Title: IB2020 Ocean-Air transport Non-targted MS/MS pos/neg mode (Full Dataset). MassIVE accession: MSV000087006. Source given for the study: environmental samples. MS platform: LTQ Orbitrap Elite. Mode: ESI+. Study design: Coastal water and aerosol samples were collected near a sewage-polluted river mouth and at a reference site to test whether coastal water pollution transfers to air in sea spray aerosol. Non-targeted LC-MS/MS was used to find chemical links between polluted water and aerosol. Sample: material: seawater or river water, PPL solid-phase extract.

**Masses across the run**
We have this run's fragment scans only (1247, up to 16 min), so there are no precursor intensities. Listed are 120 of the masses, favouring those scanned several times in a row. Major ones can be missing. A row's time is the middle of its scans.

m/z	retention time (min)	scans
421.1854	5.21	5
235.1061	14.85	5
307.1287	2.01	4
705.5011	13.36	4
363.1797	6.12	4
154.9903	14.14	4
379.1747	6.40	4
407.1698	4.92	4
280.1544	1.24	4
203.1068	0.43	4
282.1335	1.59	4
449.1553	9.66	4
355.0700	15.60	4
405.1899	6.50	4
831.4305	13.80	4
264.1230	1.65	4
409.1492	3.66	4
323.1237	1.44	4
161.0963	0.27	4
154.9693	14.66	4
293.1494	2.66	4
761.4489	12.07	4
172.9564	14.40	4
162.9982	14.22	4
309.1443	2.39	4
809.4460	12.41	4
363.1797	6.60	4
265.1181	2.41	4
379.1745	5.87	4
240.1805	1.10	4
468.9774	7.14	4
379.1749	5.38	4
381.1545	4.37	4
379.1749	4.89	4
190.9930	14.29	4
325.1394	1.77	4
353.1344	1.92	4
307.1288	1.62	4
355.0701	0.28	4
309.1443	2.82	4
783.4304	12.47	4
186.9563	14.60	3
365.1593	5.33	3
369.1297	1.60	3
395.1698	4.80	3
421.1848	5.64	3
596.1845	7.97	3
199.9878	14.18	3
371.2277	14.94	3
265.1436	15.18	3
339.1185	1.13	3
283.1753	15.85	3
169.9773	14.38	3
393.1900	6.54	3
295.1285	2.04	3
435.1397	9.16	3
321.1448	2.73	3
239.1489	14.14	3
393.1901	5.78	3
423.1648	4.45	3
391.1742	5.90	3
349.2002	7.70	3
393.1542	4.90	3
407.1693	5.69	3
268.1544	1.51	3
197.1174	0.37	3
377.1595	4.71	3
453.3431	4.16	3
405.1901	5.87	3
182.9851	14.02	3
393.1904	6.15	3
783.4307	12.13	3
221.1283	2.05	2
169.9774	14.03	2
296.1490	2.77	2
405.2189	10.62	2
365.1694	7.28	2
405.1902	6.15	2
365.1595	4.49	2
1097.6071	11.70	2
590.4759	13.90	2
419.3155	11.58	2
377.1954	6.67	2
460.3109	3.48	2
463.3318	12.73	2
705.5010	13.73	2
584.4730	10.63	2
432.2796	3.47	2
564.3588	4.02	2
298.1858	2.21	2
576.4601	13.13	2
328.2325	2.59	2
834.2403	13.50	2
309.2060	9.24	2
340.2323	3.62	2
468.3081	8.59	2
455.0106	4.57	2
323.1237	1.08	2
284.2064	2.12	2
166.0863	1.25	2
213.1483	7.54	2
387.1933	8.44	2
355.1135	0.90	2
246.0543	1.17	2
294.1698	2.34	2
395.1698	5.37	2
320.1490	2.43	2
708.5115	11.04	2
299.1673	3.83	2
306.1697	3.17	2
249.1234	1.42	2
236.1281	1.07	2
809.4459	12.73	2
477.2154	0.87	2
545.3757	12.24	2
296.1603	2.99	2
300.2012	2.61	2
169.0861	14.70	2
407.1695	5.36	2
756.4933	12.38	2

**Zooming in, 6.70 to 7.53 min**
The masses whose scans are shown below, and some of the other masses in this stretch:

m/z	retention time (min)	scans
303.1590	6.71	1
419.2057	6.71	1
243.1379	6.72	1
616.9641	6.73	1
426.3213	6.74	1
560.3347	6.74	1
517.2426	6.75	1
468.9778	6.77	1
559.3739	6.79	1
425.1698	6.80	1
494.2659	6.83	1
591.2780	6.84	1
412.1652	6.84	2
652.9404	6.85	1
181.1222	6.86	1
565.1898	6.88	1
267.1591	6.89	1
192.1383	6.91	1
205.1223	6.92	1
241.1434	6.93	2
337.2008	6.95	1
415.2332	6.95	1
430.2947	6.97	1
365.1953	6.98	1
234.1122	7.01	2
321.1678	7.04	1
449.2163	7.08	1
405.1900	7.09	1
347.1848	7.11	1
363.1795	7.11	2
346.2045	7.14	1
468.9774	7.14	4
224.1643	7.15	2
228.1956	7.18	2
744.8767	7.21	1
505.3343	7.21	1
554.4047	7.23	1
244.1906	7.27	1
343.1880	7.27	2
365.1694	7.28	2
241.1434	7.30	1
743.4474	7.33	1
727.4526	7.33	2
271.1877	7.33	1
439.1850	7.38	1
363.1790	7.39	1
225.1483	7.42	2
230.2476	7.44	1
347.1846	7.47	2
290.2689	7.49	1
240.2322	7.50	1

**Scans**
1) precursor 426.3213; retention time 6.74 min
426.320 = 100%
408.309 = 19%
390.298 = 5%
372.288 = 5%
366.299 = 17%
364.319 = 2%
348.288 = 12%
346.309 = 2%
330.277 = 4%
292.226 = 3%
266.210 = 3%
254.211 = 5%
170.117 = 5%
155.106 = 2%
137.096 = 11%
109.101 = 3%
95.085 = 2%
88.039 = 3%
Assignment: Ion C24H44NO5+, likely [M+H]+ of C24H43NO5; structure open.
Assigned peaks:
  88.039: C3H6NO2+
  95.085: C7H11+
  109.101: C8H13+
  137.096: C9H13O+
  155.106: C9H15O2+
  170.117: C9H16NO2+
  254.211: C15H28NO2+ (C9H16O3 lost)
  266.210: C16H28NO2+ (C8H16O3 lost)
  292.226: C18H30NO2+ (C6H14O3 lost)
  330.277: C22H36NO+
  346.309: C23H40NO+ (CH4O4 lost)
  348.288: C22H38NO2+ (C2H6O3 lost)
  364.319: C23H42NO2+ (CH2O3 lost)
  366.299: C22H40NO3+ (C2H4O2 lost)
  372.288: C24H38NO2+ (3 H2O lost)
  390.298: C24H40NO3+ (2 H2O lost)
  408.309: C24H42NO4+ (H2O lost)
  426.320: C24H44NO5+ precursor

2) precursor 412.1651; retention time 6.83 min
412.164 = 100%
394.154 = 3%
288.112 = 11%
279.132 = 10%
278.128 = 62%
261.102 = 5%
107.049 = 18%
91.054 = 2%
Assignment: [M+H]+ of Coelenteramide (C25H21N3O3); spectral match. OC(Cc1ccc(O)cc1)=Nc1ncc(-c2ccc(O)cc2)nc1Cc1ccccc1 Regioisomers cannot be ruled out by MS2.
Assigned peaks:
  91.054: C7H7+ benzyl/tropylium
  107.049: C7H7O+ hydroxybenzyl
  261.102: C17H13N2O+ (piece *c1ncc(-c2ccc(O)cc2)nc1Cc1ccccc1)
  278.128: C17H16N3O+ (C8H6O2 lost)
  288.112: C18H14N3O+ (C7H8O2 lost)
  394.154: C25H20N3O2+ (H2O lost)
  412.164: C25H22N3O3+ precursor

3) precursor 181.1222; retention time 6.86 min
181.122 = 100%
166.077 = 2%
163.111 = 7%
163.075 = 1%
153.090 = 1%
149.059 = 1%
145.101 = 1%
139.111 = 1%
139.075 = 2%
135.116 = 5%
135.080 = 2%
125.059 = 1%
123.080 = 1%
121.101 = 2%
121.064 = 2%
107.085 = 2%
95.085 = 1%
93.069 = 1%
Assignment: Ion formula C11H17O2+; adduct and structure open.
Assigned peaks:
  93.069: C7H9+ (C4H8O2 lost)
  95.085: C7H11+ (C4H6O2 lost)
  107.085: C8H11+ (C3H6O2 lost)
  121.064: C8H9O+ (C3H8O lost)
  121.101: C9H13+ (C2H4O2 lost)
  123.080: C8H11O+ (C3H6O lost)
  125.059: C7H9O2+ (C4H8 lost)
  135.080: C9H11O+ (C2H6O lost)
  135.116: C10H15+ (CH2O2 lost)
  139.075: C8H11O2+ (C3H6 lost)
  139.111: C9H15O+ (C2H2O lost)
  145.101: C11H13+ (2 H2O lost)
  153.090: C9H13O2+ (C2H4 lost)
  163.111: C11H15O+ (H2O lost)
  181.122: C11H17O2+ precursor
Candidates for C11H16O2 [M+H]+, with the chance of each:
  Dihydroactinidiolide, CC1(C)CCCC2(C)OC(=O)C=C12 0.27
  4,4-dimethyl-2-(2-oxopropyl)cyclohex-2-en-1-one, CC(=O)CC1=CC(C)(C)CCC1=O 0.03
  not listed 0.70

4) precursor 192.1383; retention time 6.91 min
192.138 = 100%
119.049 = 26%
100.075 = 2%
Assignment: Ion formula C12H18NO+; adduct and structure open.
Assigned peaks:
  100.075: C5H10NO+ (C7H8 lost)
  119.049: C8H7O+ (C4H11N lost)
  192.138: C12H18NO+ precursor

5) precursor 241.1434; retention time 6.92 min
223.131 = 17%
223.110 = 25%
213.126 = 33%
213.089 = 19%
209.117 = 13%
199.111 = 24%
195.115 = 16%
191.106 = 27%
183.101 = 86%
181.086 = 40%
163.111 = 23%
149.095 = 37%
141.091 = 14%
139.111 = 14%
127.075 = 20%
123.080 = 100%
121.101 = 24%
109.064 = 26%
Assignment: Ion C13H21O4+, likely [M+H]+ of C13H20O4; structure open.
Assigned peaks:
  109.064: C7H9O+ (C6H12O3 lost)
  121.101: C9H13+ (C4H8O4 lost)
  123.080: C8H11O+ (C5H10O3 lost)
  127.075: C7H11O2+ (C6H10O2 lost)
  139.111: C9H15O+ (C4H6O3 lost)
  141.091: C8H13O2+ (C5H8O2 lost)
  149.095: C10H13O+ (C3H8O3 lost)
  163.111: C11H15O+ (C2H6O3 lost)
  181.086: C10H13O3+ (C3H8O lost)
  183.101: C10H15O3+ (C3H6O lost)
  191.106: C12H15O2+
  209.117: C12H17O3+ (CH4O lost)
  223.131: C13H19O3+ (H2O lost)

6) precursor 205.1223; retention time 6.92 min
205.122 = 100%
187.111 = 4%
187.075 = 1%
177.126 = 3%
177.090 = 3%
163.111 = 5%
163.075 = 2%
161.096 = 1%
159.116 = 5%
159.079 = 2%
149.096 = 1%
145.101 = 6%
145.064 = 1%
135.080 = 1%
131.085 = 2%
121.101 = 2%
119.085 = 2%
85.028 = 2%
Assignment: Ion formula C13H17O2+; adduct and structure open.
Assigned peaks:
  85.028: C4H5O2+ (C9H12 lost)
  119.085: C9H11+ (C4H6O2 lost)
  121.101: C9H13+ (C4H4O2 lost)
  131.085: C10H11+ (C3H6O2 lost)
  135.080: C9H11O+ (C4H6O lost)
  145.064: C10H9O+ (C3H8O lost)
  145.101: C11H13+ (C2H4O2 lost)
  149.096: C10H13O+ (C3H4O lost)
  159.079: C11H11O+ (C2H6O lost)
  159.116: C12H15+ (CH2O2 lost)
  161.096: C11H13O+ (C2H4O lost)
  163.075: C10H11O2+ (C3H6 lost)
  163.111: C11H15O+ (C2H2O lost)
  177.090: C11H13O2+ (C2H4 lost)
  177.126: C12H17O+ (CO lost)
  187.111: C13H15O+ (H2O lost)
  205.122: C13H17O2+ precursor

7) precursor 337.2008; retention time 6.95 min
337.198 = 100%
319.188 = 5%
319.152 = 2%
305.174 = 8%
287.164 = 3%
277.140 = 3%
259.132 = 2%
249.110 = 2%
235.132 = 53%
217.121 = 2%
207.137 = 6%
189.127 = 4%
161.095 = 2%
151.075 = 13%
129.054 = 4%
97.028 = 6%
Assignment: Ion formula C19H29O5+; adduct and structure open.
Assigned peaks:
  97.028: C5H5O2+
  129.054: C6H9O3+
  151.075: C9H11O2+ (C10H18O3 lost)
  161.095: C11H13O+ (C8H16O4 lost)
  189.127: C13H17O+ (C6H12O4 lost)
  207.137: C13H19O2+ (C6H10O3 lost)
  235.132: C14H19O3+ (C5H10O2 lost)
  259.132: C16H19O3+
  287.164: C18H23O3+
  305.174: C18H25O4+ (CH4O lost)
  319.188: C19H27O4+ (H2O lost)
  337.198: C19H29O5+ precursor

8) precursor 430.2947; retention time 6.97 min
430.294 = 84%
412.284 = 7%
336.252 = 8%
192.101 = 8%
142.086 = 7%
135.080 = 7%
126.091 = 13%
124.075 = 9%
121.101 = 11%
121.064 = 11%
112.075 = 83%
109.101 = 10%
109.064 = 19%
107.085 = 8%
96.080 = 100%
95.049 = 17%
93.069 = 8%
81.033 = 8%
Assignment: Ion formula C26H40NO4+; adduct and structure open.
Assigned peaks:
  81.033: C5H5O+
  93.069: C7H9+
  95.049: C6H7O+
  96.080: C6H10N+
  107.085: C8H11+
  109.064: C7H9O+
  109.101: C8H13+
  112.075: C6H10NO+
  121.064: C8H9O+
  121.101: C9H13+
  124.075: C7H10NO+
  126.091: C7H12NO+
  135.080: C9H11O+
  142.086: C7H12NO2+
  192.101: C11H14NO2+
  336.252: C20H34NO3+ (C6H6O lost)
  412.284: C26H38NO3+ (H2O lost)
  430.294: C26H40NO4+ precursor

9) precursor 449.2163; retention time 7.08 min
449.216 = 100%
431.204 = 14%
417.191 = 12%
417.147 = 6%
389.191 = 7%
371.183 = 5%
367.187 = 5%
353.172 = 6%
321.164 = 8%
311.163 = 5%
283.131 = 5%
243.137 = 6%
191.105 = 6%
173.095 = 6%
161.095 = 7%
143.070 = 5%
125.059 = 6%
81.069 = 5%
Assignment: Ion formula C24H33O8+; adduct and structure open.
Assigned peaks:
  81.069: C6H9+
  125.059: C7H9O2+
  143.070: C7H11O3+
  161.095: C11H13O+
  173.095: C12H13O+
  191.105: C12H15O2+
  243.137: C16H19O2+
  311.163: C20H23O3+ (C4H10O5 lost)
  353.172: C22H25O4+
  367.187: C23H27O4+
  371.183: C22H27O5+ (C2H6O3 lost)
  431.204: C24H31O7+ (H2O lost)
  449.216: C24H33O8+ precursor

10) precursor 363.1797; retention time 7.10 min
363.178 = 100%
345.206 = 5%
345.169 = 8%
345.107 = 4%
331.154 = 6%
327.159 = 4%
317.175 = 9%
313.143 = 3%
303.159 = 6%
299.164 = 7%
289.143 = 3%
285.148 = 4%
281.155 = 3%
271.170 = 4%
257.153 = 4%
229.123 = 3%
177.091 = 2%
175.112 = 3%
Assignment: Ion C20H27O6+, likely [M+H]+ of C20H26O6; structure open.

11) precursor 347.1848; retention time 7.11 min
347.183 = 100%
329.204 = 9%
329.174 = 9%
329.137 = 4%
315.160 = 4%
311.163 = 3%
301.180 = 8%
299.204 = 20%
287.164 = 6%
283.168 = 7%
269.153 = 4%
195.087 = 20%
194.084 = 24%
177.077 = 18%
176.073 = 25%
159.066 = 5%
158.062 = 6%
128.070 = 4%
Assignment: Ion formula C20H27O5+; adduct and structure open. A better scan would help confirm this.

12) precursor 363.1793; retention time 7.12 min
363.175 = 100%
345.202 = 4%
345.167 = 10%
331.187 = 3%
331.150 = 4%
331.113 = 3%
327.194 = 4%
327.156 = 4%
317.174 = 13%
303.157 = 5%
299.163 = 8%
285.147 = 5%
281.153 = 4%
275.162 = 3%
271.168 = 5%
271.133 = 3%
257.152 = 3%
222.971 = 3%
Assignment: Neutral losses: H2O to 345.167, C2H4O2 to 303.157, CH2O2 + H2O to 299.163. Candidate ion formulas, none certain: C20H27O6+, score 0.95. If right, neutral C20H26O6, [M+H]+. Assuming C20H27O6+: peaks explained: 345.167 C20H25O5+, 317.174 C19H25O4+, 303.157 C18H23O4+, 299.163 C19H23O3+, 285.147 C18H21O3+, 281.153 C19H21O2+, 271.168 C18H23O2+, 271.133 C17H19O3+, 257.152 C17H21O2+.

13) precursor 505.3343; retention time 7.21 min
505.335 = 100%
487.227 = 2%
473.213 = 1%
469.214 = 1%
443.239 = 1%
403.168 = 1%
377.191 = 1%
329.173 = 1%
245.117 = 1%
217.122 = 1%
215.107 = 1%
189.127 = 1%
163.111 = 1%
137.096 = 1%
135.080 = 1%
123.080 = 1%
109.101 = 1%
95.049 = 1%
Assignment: Tentative composition C24H50NaO9+. Another ion of the same compound would help confirm this.

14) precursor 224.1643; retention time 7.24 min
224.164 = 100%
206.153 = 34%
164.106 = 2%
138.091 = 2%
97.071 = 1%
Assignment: Ion C13H22NO2+, likely [M+H]+ of C13H21NO2; structure open.
Assigned peaks:
  138.091: C8H12NO+ (C5H10O lost)
  164.106: C10H14NO+ (C3H8O lost)
  206.153: C13H20NO+ (H2O lost)
  224.164: C13H22NO2+ precursor

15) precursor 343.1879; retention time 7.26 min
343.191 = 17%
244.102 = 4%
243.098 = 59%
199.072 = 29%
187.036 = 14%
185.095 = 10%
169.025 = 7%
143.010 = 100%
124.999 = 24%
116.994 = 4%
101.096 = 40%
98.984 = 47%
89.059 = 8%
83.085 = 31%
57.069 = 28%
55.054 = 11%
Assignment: Ion C14H32O7P+, likely [M+H]+ of C14H31O7P; structure open.
Assigned peaks:
  55.054: C4H7+
  57.069: C4H9+
  83.085: C6H11+
  89.059: C4H9O2+
  98.984: H4O4P+
  101.096: C6H13O+
  124.999: C2H6O4P+
  143.010: C2H8O5P+
  169.025: C4H10O5P+ (C10H22O2 lost)
  185.095: C13H13O+
  187.036: C4H12O6P+ (C10H20O lost)
  199.072: C6H16O5P+ (C8H16O2 lost)
  243.098: C8H20O6P+ (C6H12O lost)

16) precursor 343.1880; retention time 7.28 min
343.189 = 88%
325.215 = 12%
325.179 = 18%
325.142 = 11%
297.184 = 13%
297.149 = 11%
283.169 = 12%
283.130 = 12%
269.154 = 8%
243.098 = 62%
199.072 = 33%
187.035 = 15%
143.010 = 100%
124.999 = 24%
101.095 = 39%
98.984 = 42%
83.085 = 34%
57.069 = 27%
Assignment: Candidate ion formulas, none certain: C14H32O7P+, score 0.78; C19H28NaO4+, score 0.19. If right, neutral C14H31O7P, [M+H]+. Assuming C14H32O7P+: assigned ions: 283.130 C11H24O6P+, 243.098 C8H20O6P+, 199.072 C6H16O5P+, 187.035 C4H12O6P+, 143.010 C2H8O5P+, 124.999 C2H6O4P+, 101.095 C6H13O+, 98.984 H4O4P+, 83.085 C6H11+, 57.069 C4H9+.

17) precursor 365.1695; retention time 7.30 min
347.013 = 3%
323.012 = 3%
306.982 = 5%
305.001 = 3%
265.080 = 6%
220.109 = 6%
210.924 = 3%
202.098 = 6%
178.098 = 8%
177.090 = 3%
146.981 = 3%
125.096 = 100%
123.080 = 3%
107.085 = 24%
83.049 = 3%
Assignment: Elutes with scan 15, and together they fit one molecule, C14H31O7P, as [M+H]+ there and [M+Na]+ here. That would make the ion C14H31NaO7P+.
Assigned peaks:
  107.085: C8H11+
  125.096: C8H13O+
  265.080: C8H19NaO6P+ (C6H12O lost)
Candidates for C14H31O7P [M+Na]+, with the chance of each:
  bis(2-butoxyethyl) 2-hydroxyethyl phosphate, CCCCOCCOP(=O)(OCCO)OCCOCCCC 0.35
  not listed 0.65

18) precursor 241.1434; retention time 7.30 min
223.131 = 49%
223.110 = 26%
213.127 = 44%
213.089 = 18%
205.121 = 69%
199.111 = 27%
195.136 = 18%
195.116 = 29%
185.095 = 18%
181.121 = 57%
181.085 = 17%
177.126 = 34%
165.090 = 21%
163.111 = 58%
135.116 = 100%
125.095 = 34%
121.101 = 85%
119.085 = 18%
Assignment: Ion C13H21O4+, likely [M+H]+ of C13H20O4; structure open.
Assigned peaks:
  119.085: C9H11+ (C4H10O4 lost)
  121.101: C9H13+ (C4H8O4 lost)
  125.095: C8H13O+ (C5H8O3 lost)
  135.116: C10H15+ (C3H6O4 lost)
  163.111: C11H15O+ (C2H6O3 lost)
  165.090: C10H13O2+ (C3H8O2 lost)
  177.126: C12H17O+ (CH2O2 + H2O lost)
  181.085: C10H13O3+ (C3H8O lost)
  181.121: C11H17O2+ (C2H4O2 lost)
  195.136: C12H19O2+ (CH2O2 lost)
  205.121: C13H17O2+ (2 H2O lost)
  223.131: C13H19O3+ (H2O lost)

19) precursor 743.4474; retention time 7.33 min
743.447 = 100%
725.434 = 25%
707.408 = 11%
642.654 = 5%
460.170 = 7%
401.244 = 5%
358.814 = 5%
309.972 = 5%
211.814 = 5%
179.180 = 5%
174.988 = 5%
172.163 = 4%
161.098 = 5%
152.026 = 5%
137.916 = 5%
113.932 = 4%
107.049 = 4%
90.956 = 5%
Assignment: Neutral losses: H2O to 725.434. Fragments with one fitting formula: 107.049 C7H7O+.

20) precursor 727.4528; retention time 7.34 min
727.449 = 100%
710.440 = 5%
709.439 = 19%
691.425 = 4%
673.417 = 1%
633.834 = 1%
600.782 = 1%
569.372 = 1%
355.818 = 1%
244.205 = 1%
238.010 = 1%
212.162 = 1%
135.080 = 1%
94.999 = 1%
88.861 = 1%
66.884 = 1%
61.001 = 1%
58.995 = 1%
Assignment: Ion C41H63N2O9+, likely [M+H]+ of C41H62N2O9; structure open.
Assigned peaks:
  244.205: C17H26N+
  673.417: C41H57N2O6+ (3 H2O lost)
  709.439: C41H61N2O8+ (H2O lost)
  727.449: C41H63N2O9+ precursor

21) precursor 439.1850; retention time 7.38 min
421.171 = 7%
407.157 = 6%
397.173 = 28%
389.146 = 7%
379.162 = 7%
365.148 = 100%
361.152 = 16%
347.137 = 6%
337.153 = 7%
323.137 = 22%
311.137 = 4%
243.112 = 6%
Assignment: Ion C24H27N2O6+, likely [M+H]+ of C24H26N2O6; structure open.
Assigned peaks:
  243.112: C14H15N2O2+ (C10H12O4 lost)
  323.137: C19H19N2O3+ (C5H8O3 lost)
  337.153: C20H21N2O3+ (C4H6O3 lost)
  347.137: C21H19N2O3+ (C3H8O3 lost)
  361.152: C22H21N2O3+ (C2H6O3 lost)
  365.148: C21H21N2O4+ (C3H6O2 lost)
  379.162: C22H23N2O4+ (C2H4O2 lost)
  389.146: C23H21N2O4+
  397.173: C22H25N2O5+ (C2H2O lost)
  407.157: C23H23N2O5+ (CH4O lost)

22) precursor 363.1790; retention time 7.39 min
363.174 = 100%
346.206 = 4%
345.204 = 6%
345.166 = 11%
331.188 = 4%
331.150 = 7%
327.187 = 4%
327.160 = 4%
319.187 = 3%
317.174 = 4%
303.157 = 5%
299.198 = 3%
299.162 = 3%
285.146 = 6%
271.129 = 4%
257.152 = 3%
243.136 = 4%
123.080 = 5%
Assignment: Neutral losses: CO2 to 319.187, C2H4O2 to 303.157, CH2O2 + H2O to 299.162. Fragments with one fitting formula: 123.080 C8H11O+.

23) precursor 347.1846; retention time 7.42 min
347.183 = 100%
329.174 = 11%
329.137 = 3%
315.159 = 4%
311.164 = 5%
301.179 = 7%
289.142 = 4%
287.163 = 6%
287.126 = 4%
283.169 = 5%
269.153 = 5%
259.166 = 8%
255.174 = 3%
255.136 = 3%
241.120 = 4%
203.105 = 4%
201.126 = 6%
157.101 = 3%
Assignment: Ion formula C20H27O5+; adduct and structure open.
Assigned peaks:
  157.101: C12H13+ (C8H14O5 lost)
  201.126: C14H17O+ (C6H10O4 lost)
  241.120: C16H17O2+ (C4H10O3 lost)
  255.136: C17H19O2+ (C3H8O3 lost)
  255.174: C18H23O+ (C2H4O4 lost)
  269.153: C18H21O2+ (C2H6O3 lost)
  283.169: C19H23O2+ (CH2O2 + H2O lost)
  287.126: C17H19O4+ (C3H8O lost)
  287.163: C18H23O3+ (C2H4O2 lost)
  289.142: C17H21O4+ (C3H6O lost)
  301.179: C19H25O3+ (CH2O2 lost)
  311.164: C20H23O3+ (2 H2O lost)
  315.159: C19H23O4+ (CH4O lost)
  329.174: C20H25O4+ (H2O lost)
  347.183: C20H27O5+ precursor

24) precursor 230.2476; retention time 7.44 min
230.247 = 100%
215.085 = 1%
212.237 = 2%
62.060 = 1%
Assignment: Ion C14H32NO+, likely [M+H]+ of C14H31NO; structure open.
Assigned peaks:
  62.060: C2H8NO+ (C12H24 lost)
  212.237: C14H30N+ (H2O lost)
  230.247: C14H32NO+ precursor
Candidates for C14H31NO [M+H]+, with the chance of each:
  14-aminotetradecan-1-ol, NCCCCCCCCCCCCCCO 0.28
  12-(dimethylamino)dodecan-6-ol, CCCCCC(O)CCCCCCN(C)C 0.09
  not listed 0.63

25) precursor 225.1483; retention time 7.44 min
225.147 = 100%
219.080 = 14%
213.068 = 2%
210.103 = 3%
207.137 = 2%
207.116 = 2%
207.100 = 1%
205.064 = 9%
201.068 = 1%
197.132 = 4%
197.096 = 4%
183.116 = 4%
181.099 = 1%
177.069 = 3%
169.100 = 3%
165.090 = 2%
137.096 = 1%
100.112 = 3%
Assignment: Ion formula C13H21O3+; adduct and structure open. A better scan would help confirm this.

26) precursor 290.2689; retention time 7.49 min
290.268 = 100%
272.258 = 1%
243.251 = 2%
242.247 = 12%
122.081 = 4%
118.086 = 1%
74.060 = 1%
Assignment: Ion C16H36NO3+, likely [M+H]+ of C16H35NO3; structure open. Class: Organonitrogen compounds.
Assigned peaks:
  74.060: C3H8NO+
  118.086: C5H12NO2+ (C11H24O lost)
  122.081: C4H12NO3+ (C12H24 lost)
  242.247: C15H32NO+ (CH4O2 lost)
  272.258: C16H34NO2+ (H2O lost)
  290.268: C16H36NO3+ precursor
Candidates for C16H35NO3 [M+H]+, with the chance of each:
  N,N-bis(2-hydroxyethyl)dodecan-1-amine oxide, CCCCCCCCCCCC[N+]([O-])(CCO)CCO 0.46
  not listed 0.54

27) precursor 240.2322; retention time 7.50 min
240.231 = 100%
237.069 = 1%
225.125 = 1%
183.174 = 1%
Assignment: Ion formula C15H30NO+; adduct and structure open. A better scan would help confirm this.

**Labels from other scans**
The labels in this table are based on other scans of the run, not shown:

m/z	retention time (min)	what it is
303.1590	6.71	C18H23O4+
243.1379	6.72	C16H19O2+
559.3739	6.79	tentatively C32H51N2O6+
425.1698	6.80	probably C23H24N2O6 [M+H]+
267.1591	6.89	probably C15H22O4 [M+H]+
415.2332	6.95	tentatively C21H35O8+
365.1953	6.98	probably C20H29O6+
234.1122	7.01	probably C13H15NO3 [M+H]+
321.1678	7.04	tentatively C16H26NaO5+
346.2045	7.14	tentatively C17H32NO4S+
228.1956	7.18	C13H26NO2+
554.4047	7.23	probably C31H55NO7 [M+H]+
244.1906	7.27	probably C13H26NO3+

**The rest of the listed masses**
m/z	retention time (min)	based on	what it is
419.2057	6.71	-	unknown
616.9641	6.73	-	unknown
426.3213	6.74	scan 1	probably C24H43NO5 [M+H]+
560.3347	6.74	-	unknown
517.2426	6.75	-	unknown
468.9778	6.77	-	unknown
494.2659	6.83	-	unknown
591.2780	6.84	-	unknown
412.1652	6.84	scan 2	putatively Coelenteramide, C25H21N3O3 [M+H]+
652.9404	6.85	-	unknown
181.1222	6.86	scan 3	C11H17O2+
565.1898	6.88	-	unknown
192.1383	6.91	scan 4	C12H18NO+
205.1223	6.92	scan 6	C13H17O2+
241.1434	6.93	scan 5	probably C13H20O4 [M+H]+
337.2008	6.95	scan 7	C19H29O5+
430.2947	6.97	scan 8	C26H40NO4+
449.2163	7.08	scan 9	C24H33O8+
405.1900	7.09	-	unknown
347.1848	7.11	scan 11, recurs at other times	probably C20H27O5+ (perhaps background, or a peak's tail)
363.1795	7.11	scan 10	probably C20H26O6 [M+H]+
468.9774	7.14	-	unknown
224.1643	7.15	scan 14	probably C13H21NO2 [M+H]+
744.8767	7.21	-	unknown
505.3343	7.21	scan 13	tentatively C24H50NaO9+
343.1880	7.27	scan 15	probably C14H31O7P [M+H]+
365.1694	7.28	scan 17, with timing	probably [M+Na]+ of the molecule that gives 343.1880 (C14H31O7P)
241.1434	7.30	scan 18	probably C13H20O4 [M+H]+
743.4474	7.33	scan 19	unknown
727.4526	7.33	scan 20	probably C41H62N2O9 [M+H]+
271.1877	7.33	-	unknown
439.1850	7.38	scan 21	probably C24H26N2O6 [M+H]+
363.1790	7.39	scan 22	unknown
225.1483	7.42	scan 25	probably C13H21O3+
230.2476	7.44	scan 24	probably C14H31NO [M+H]+
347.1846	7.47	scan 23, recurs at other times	C20H27O5+ (perhaps background, or a peak's tail)
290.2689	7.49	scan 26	probably C16H35NO3 [M+H]+
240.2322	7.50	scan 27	probably C15H30NO+

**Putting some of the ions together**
- At 7.27 min, 2 masses probably come from one molecule, C14H31O7P: 343.1880 [M+H]+ and 365.1694 [M+Na]+.